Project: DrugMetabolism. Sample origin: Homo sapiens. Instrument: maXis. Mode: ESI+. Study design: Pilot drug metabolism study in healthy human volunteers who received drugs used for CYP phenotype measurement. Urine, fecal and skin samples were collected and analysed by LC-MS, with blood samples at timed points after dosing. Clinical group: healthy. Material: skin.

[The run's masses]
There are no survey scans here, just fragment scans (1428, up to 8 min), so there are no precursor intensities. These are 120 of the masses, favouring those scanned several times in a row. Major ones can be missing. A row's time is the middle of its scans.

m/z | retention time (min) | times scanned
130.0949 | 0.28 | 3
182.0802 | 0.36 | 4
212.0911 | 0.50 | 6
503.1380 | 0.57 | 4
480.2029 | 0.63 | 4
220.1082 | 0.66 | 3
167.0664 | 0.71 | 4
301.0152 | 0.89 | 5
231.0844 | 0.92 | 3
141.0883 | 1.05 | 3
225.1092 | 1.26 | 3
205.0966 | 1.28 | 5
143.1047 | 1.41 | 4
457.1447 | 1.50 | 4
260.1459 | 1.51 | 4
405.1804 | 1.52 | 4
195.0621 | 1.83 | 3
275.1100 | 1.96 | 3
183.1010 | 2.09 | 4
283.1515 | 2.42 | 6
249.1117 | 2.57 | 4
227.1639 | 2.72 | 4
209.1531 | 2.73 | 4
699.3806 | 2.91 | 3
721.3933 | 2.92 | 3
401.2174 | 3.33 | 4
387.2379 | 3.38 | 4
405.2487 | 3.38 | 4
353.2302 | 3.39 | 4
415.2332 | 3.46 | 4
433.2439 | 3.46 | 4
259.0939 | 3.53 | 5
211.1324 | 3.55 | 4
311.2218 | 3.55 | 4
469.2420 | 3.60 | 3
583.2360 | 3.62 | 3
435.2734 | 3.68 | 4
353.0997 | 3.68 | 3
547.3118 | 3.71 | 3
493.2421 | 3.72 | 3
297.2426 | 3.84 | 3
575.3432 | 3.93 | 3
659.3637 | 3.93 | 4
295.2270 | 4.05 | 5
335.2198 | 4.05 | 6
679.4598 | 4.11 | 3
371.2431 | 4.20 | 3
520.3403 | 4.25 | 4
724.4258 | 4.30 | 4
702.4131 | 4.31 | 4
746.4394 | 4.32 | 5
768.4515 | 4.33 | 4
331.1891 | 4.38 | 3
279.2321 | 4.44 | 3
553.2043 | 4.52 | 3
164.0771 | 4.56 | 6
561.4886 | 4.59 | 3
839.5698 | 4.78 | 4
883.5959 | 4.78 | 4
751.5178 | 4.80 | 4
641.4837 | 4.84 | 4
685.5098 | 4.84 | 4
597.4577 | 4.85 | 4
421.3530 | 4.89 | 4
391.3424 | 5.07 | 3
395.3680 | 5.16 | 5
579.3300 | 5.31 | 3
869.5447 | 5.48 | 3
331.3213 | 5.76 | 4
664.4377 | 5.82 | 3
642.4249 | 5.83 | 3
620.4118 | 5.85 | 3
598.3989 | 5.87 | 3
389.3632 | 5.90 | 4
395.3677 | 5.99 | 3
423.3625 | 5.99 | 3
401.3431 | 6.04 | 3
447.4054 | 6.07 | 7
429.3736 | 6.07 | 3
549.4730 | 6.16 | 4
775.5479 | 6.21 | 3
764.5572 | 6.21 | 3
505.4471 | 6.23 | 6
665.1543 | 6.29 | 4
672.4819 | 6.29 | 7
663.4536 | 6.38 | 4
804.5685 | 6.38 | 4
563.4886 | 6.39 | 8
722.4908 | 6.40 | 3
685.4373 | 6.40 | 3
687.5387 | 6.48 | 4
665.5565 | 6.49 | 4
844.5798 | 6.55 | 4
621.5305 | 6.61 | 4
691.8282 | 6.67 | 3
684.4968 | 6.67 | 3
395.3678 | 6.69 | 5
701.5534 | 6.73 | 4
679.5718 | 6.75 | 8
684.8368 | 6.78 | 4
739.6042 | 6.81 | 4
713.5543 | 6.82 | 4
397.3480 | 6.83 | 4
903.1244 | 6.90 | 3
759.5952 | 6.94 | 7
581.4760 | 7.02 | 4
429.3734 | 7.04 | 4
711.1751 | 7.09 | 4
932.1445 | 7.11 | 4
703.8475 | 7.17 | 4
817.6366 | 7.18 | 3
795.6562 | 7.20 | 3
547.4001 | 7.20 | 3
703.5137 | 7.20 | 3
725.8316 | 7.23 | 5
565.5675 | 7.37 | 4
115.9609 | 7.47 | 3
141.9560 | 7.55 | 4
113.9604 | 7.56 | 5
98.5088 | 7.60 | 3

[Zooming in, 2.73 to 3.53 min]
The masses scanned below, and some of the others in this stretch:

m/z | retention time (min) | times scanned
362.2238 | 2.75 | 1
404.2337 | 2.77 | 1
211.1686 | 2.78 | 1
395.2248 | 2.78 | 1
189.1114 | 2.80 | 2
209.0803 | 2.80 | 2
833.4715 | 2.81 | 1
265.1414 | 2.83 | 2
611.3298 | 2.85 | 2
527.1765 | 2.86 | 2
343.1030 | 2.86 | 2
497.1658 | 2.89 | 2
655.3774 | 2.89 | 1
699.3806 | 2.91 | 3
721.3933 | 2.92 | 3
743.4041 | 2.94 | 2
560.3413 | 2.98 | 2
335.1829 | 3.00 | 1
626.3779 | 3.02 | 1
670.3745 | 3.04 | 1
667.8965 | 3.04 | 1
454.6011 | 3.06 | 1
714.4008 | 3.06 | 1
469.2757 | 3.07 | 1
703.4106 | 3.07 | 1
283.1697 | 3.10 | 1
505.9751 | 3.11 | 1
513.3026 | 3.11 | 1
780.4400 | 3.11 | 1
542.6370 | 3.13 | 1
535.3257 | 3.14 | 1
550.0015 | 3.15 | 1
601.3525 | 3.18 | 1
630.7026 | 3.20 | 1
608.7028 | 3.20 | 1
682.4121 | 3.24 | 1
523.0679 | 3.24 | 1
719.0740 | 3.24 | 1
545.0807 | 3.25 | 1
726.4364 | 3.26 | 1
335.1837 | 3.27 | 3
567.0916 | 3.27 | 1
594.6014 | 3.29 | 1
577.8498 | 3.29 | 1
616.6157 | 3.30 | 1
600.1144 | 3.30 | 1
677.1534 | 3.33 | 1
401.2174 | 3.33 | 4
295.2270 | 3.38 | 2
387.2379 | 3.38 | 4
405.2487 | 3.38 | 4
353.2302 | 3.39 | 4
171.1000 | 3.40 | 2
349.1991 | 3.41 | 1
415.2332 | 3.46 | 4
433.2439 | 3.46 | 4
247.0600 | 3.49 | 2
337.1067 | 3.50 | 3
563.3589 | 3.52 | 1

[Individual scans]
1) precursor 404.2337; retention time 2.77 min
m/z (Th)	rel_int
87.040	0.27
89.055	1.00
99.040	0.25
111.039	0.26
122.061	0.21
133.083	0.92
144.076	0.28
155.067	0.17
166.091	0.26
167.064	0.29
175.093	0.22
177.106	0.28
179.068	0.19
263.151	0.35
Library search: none. No confident formula.

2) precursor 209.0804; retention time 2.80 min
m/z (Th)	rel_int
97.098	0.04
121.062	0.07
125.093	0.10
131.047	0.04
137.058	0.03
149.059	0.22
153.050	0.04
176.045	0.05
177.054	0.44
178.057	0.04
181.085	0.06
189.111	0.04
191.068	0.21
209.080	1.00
Likely formula C11H12O4 ([M+H]+, ion C11H13O4+).
Peak formulas, by exact mass: 209.080 C11H13O4+ (precursor) | 191.068 C11H11O3+ | 181.085 C10H13O3+ | 177.054 C10H9O3+ | 149.059 C9H9O2+ | 137.058 C8H9O2+ | 131.047 C9H7O+
Ranked candidates for C11H12O4 [M+H]+: 0.33 Sinapaldehyde, COc1cc(C=CC=O)cc(OC)c1O | 0.04 Methyl ferulate, COC(=O)C=Cc1ccc(O)c(OC)c1 | 0.63 something else

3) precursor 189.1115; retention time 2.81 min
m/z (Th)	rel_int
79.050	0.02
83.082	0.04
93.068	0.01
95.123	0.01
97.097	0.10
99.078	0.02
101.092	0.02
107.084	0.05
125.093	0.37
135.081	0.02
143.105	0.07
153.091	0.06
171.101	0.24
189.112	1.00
Neutral formula C9H16O4 ([M+H]+); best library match Azelaic acid, SMILES O=C(O)CCCCCCCC(=O)O.
Peak formulas, by exact mass: 189.112 C9H17O4+ (precursor) | 171.101 C9H15O3+ | 153.091 C9H13O2+ | 143.105 C8H15O2+ | 135.081 C9H11O+ | 107.084 C8H11+

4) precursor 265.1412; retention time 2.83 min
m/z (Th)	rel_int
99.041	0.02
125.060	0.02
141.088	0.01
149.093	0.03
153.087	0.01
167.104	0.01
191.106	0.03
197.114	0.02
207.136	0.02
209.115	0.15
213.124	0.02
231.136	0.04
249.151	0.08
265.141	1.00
Likely formula C15H20O4 ([M+H]+, ion C15H21O4+). This scan alone may not settle the call.
Peak formulas, by exact mass: 265.141 C15H21O4+ (precursor) | 209.115 C12H17O3+ | 207.136 C13H19O2+ | 197.114 C11H17O3+ | 191.106 C12H15O2+ | 125.060 C7H9O2+
Ranked candidates for C15H20O4 [M+H]+: 0.36 Gamma-CEHC, Cc1c(O)cc2c(c1C)OC(C)(CCC(=O)O)CC2 | 0.16 Cc1cc(O)c(C)c2c1OC(C)(CCC(=O)O)CC2 | 0.03 Cc1cc2c(c(C)c1O)CCC(C)(CCC(=O)O)O2 | 0.45 something else

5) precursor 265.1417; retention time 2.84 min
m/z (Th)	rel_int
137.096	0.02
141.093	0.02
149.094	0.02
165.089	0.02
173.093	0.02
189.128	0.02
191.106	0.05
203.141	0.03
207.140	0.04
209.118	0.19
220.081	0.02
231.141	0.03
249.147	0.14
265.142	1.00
Best ion formula, uncertain: C15H21O4+.
Peak formulas, by exact mass: 265.142 C15H21O4+ (precursor) | 209.118 C12H17O3+ | 203.141 C14H19O+ | 191.106 C12H15O2+ | 189.128 C13H17O+ | 165.089 C10H13O2+ | 149.094 C10H13O+ | 137.096 C9H13O+
Ranked candidates for C15H20O4 [M+H]+: 0.15 CCC(=O)Oc1cc2c(c(OC)c1C)COC(C)C2 | 0.09 CCC(=O)Oc1c(C)c(OC)cc2c1COC(C)C2 | 0.04 COC(=O)CC1Cc2c(C)c(OC)c(C)c(C)c2O1 | 0.72 something else

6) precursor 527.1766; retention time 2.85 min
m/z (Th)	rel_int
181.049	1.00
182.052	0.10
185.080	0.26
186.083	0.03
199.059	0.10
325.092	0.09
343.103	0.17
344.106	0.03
Tentatively COc1cc(C(=O)OCC2OC(Oc3cc(OC)c(OC)c(OC)c3)C(O)C(O)C2O)cc(OC)c1O or a related isomer (C24H30O13, [M+H]+).
Peak formulas, by exact mass: 343.103 C15H19O9+ | 325.092 C15H17O8+ | 199.059 C9H11O5+ | 185.080 C9H13O4+ | 181.049 C9H9O4+
Ranked candidates for C24H30O13 [M+H]+: 0.12 COc1cc(C(=O)OCC2OC(Oc3cc(OC)c(OC)c(OC)c3)C(O)C(O)C2O)cc(OC)c1O | 0.04 COc1cc(OC)c(OC2OC(COC(=O)c3cc(OC)c(O)c(OC)c3)C(O)C(O)C2O)c(OC)c1 (in silico) | 0.84 something else

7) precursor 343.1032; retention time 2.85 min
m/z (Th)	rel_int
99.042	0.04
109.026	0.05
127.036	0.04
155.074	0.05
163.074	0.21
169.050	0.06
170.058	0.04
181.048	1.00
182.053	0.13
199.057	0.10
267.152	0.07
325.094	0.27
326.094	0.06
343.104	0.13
Best ion formula, uncertain: C15H19O9+. This scan alone may not settle the call.
Peak formulas, by exact mass: 343.104 C15H19O9+ (precursor) | 199.057 C9H11O5+ | 181.048 C9H9O4+ | 169.050 C8H9O4+ | 163.074 C10H11O2+ | 99.042 C5H7O2+

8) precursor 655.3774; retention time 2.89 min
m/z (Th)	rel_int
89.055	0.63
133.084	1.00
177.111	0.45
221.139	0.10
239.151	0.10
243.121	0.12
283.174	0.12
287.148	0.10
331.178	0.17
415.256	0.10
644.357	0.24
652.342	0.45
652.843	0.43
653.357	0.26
Best ion formula, uncertain: C40H51N2O6+. The call may need more than this one scan.

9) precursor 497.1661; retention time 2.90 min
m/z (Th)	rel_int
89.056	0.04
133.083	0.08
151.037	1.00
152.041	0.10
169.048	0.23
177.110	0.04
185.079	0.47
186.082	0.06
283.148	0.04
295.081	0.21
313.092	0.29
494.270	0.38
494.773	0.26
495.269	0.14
Tentatively COc1cc(C(=O)OCC2OC(Oc3cc(OC)c(OC)c(OC)c3)C(O)C(O)C2O)ccc1O or a related isomer (C23H28O12, [M+H]+). Likely class: Tannins.
Peak formulas, by exact mass: 313.092 C14H17O8+ | 295.081 C14H15O7+ | 283.148 C22H19+ | 185.079 C9H13O4+ | 169.048 C8H9O4+ | 151.037 C8H7O3+
Ranked candidates for C23H28O12 [M+H]+: 0.21 COc1cc(C(=O)OCC2OC(Oc3cc(OC)c(OC)c(OC)c3)C(O)C(O)C2O)ccc1O | 0.79 something else

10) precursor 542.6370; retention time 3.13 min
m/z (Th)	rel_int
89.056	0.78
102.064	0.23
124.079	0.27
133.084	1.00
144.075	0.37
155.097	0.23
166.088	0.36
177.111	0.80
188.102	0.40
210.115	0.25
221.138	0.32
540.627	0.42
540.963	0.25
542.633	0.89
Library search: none. No confident formula. Small ions: 144.075 C5H10N3O2+.

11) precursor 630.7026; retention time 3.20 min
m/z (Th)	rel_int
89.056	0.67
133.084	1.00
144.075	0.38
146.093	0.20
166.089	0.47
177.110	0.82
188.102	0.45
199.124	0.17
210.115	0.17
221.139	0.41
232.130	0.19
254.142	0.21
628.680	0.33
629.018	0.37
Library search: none. No confident formula. Small ions: 144.075 C5H10N3O2+.

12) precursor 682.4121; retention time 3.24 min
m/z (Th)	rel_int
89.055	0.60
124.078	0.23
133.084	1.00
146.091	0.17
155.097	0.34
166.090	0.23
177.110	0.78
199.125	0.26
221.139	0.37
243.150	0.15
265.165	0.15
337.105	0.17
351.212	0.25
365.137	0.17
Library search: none. No confident formula.

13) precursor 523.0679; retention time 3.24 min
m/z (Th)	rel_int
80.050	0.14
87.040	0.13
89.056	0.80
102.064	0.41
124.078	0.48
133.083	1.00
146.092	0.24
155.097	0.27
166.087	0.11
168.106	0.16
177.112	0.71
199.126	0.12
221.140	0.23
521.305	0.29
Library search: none. No confident formula. Small ions: 102.064 C3H8N3O+, 80.050 C5H6N+.

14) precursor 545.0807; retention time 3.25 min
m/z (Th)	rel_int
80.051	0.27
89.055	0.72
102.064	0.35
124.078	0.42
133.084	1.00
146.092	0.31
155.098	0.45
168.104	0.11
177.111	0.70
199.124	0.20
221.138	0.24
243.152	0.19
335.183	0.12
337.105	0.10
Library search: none. No confident formula. Small ions: 102.064 C3H8N3O+, 80.051 C5H6N+.

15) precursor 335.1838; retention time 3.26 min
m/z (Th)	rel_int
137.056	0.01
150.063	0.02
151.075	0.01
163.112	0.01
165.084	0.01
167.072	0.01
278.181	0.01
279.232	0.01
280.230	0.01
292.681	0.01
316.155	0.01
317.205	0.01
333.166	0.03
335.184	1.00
Best ion formula, uncertain: C17H28NaO5+. This ion alone may not settle the call.

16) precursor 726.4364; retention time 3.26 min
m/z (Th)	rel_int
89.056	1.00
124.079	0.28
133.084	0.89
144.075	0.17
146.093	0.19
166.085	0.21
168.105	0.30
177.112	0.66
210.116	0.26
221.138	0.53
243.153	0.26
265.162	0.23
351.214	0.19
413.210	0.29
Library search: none. No confident formula.

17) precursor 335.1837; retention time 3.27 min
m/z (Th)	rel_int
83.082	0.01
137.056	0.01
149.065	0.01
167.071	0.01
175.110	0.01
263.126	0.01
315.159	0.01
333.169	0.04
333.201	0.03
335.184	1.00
Best ion formula, uncertain: C17H28NaO5+. This ion alone may not settle the call.

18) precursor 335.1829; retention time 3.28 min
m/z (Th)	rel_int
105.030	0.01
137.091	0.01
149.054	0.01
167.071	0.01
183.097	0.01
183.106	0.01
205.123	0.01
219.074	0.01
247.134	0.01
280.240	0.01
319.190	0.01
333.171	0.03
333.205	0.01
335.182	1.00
Best ion formula, uncertain: C17H28NaO5+. This ion alone may not settle the call.

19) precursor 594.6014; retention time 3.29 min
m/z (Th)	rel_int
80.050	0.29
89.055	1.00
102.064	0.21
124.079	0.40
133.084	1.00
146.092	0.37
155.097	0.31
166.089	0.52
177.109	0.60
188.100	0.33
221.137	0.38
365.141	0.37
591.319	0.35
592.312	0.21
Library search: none. No confident formula. Small ions: 102.064 C3H8N3O+, 80.050 C5H6N+.

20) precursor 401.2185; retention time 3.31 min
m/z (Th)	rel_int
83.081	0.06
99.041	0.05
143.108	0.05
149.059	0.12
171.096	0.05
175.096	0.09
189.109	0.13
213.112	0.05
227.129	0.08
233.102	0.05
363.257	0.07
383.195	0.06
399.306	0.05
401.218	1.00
Best ion formula, uncertain: C20H33O8+. This ion alone may not settle the call.

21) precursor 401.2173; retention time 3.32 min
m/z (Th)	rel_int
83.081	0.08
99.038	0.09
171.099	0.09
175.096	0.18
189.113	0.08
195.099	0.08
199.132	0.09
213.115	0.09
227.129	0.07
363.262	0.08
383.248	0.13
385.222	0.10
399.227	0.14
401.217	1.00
Best ion formula, uncertain: C20H33O8+. This ion alone may not settle the call.

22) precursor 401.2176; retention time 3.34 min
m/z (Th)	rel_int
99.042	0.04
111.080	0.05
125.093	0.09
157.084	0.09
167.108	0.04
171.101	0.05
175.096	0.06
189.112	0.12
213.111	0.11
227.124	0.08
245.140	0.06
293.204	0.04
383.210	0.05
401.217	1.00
Best ion formula, uncertain: C20H33O8+. This ion alone may not settle the call.

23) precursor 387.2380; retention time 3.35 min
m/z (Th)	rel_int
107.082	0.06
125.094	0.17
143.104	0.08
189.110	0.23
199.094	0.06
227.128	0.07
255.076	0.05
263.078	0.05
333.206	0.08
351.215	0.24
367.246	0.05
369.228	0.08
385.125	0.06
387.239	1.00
Composition C20H35O7+; not identified further. This ion alone may not settle the call.
Peak formulas, by exact mass: 387.239 C20H35O7+ (precursor) | 369.228 C20H33O6+ | 351.215 C20H31O5+ | 333.206 C20H29O4+ | 227.128 C12H19O4+ | 199.094 C10H15O4+ | 189.110 C9H17O4+ | 143.104 C8H15O2+

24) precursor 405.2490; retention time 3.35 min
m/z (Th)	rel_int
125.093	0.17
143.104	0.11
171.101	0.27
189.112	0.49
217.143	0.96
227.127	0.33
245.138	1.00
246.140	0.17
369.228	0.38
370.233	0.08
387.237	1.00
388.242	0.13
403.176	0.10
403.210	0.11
Best ion formula, uncertain: C20H37O8+.
Peak formulas, by exact mass: 387.237 C20H35O7+ | 369.228 C20H33O6+ | 245.138 C12H21O5+ | 227.127 C12H19O4+ | 217.143 C11H21O4+ | 189.112 C9H17O4+ | 171.101 C9H15O3+

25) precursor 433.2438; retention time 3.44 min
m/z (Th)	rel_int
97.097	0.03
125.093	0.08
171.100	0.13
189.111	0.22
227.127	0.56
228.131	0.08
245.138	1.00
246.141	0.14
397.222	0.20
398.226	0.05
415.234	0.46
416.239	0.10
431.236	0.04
Best ion formula, uncertain: C21H37O9+.
Peak formulas, by exact mass: 415.234 C21H35O8+ | 397.222 C21H33O7+ | 245.138 C12H21O5+ | 227.127 C12H19O4+ | 189.111 C9H17O4+ | 171.100 C9H15O3+

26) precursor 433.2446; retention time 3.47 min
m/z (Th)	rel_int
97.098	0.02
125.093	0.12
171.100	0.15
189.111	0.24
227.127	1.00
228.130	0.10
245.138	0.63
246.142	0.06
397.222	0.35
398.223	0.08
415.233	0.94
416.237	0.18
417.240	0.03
Best ion formula, uncertain: C21H37O9+.
Peak formulas, by exact mass: 415.233 C21H35O8+ | 397.222 C21H33O7+ | 245.138 C12H21O5+ | 227.127 C12H19O4+ | 189.111 C9H17O4+ | 171.100 C9H15O3+

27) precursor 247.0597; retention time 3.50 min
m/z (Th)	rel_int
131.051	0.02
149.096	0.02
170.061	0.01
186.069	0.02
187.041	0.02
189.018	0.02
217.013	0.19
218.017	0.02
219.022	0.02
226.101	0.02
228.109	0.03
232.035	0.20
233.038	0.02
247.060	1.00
Tentatively Isopimpinellin, COc1c2ccoc2c(OC)c2oc(=O)ccc12 or a related isomer (C13H10O5, [M+H]+).
Ranked candidates for C13H10O5 [M+H]+: 0.36 Isopimpinellin, COc1c2ccoc2c(OC)c2oc(=O)ccc12 | 0.17 4,9-dimethoxyfuro[3,2-g]chromen-5-one, COc1c2occc2c(OC)c2c(=O)ccoc12 | 0.09 4,9-dimethoxyfuro[2,3-g]chromen-6-one, COc1c2ccc(=O)oc2c(OC)c2ccoc12 | 0.08 5,6-dimethoxyfuro[2,3-h]chromen-2-one, COc1c(OC)c2occc2c2oc(=O)ccc12 | 0.30 something else

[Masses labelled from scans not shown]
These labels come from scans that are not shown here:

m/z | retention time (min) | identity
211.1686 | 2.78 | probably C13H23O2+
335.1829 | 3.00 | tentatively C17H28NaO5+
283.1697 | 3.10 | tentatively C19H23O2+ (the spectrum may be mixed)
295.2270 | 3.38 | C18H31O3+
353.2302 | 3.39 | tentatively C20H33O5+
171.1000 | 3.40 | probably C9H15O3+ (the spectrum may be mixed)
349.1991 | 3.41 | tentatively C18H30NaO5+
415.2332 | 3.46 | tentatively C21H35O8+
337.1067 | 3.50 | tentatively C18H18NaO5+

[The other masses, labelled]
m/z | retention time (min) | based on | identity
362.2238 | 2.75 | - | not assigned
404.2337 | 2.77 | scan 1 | not assigned
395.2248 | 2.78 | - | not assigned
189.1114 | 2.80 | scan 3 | putatively Azelaic acid, C9H16O4 [M+H]+
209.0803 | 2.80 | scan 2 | probably C11H12O4 [M+H]+
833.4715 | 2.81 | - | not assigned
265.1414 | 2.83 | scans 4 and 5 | probably C15H20O4 [M+H]+
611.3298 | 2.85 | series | probably a PEG-type polymer or detergent, one of a series 44.026 Da apart in neutral mass
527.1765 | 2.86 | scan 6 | tentatively COc1cc(C(=O)OCC2OC(Oc3cc(OC)c(OC)c(OC)c3)C(O)C(O)C2O)cc(OC)c1O or an isomer, C24H30O13 [M+H]+
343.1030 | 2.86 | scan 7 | tentatively C15H19O9+
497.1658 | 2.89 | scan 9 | tentatively COc1cc(C(=O)OCC2OC(Oc3cc(OC)c(OC)c(OC)c3)C(O)C(O)C2O)ccc1O or an isomer, C23H28O12 [M+H]+
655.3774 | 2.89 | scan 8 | tentatively C40H51N2O6+
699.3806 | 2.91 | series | probably a PEG-type polymer or detergent, one of a series 44.026 Da apart in neutral mass
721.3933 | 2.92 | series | probably a PEG-type polymer or detergent, one of a series 44.026 Da apart in neutral mass
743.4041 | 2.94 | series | probably a PEG-type polymer or detergent, one of a series 44.026 Da apart in neutral mass
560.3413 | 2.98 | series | probably a PEG-type polymer or detergent, one of a series 44.026 Da apart in neutral mass
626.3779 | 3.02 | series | probably a PEG-type polymer or detergent, one of a series 44.026 Da apart in neutral mass
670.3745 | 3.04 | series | probably a PEG-type polymer or detergent, one of a series 44.026 Da apart in neutral mass
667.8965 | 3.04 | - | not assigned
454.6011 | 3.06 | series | probably a PEG-type polymer or detergent, one of a series 44.026 Da apart in neutral mass
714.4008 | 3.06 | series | probably a PEG-type polymer or detergent, one of a series 44.026 Da apart in neutral mass
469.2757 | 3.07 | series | probably a PEG-type polymer or detergent, one of a series 44.026 Da apart in neutral mass
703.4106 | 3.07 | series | probably a PEG-type polymer or detergent, one of a series 44.026 Da apart in neutral mass
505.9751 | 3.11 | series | probably a PEG-type polymer or detergent, one of a series 44.026 Da apart in neutral mass
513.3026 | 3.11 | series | probably a PEG-type polymer or detergent, one of a series 44.026 Da apart in neutral mass
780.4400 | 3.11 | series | probably a PEG-type polymer or detergent, one of a series 44.026 Da apart in neutral mass
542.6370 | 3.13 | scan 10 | not assigned
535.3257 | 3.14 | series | probably a PEG-type polymer or detergent, one of a series 44.026 Da apart in neutral mass
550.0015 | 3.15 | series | probably a PEG-type polymer or detergent, one of a series 44.026 Da apart in neutral mass
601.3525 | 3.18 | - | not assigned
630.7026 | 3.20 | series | probably a PEG-type polymer or detergent, one of a series 44.026 Da apart in neutral mass
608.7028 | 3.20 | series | probably a PEG-type polymer or detergent, one of a series 44.026 Da apart in neutral mass
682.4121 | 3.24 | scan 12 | not assigned
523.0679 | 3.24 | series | probably a PEG-type polymer or detergent, one of a series 44.026 Da apart in neutral mass
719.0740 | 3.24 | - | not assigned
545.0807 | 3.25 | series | probably a PEG-type polymer or detergent, one of a series 44.026 Da apart in neutral mass
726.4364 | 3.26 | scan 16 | not assigned
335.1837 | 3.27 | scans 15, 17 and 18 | tentatively C17H28NaO5+
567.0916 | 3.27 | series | probably a PEG-type polymer or detergent, one of a series 44.026 Da apart in neutral mass
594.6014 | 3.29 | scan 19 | not assigned
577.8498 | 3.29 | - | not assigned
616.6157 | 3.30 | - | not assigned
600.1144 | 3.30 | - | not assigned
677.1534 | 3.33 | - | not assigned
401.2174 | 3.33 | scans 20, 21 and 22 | tentatively C20H33O8+
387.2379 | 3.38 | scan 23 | probably C20H35O7+
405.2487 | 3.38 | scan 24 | tentatively C20H37O8+
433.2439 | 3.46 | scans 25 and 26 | tentatively C21H37O9+
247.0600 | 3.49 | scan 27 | tentatively Isopimpinellin or an isomer, C13H10O5 [M+H]+
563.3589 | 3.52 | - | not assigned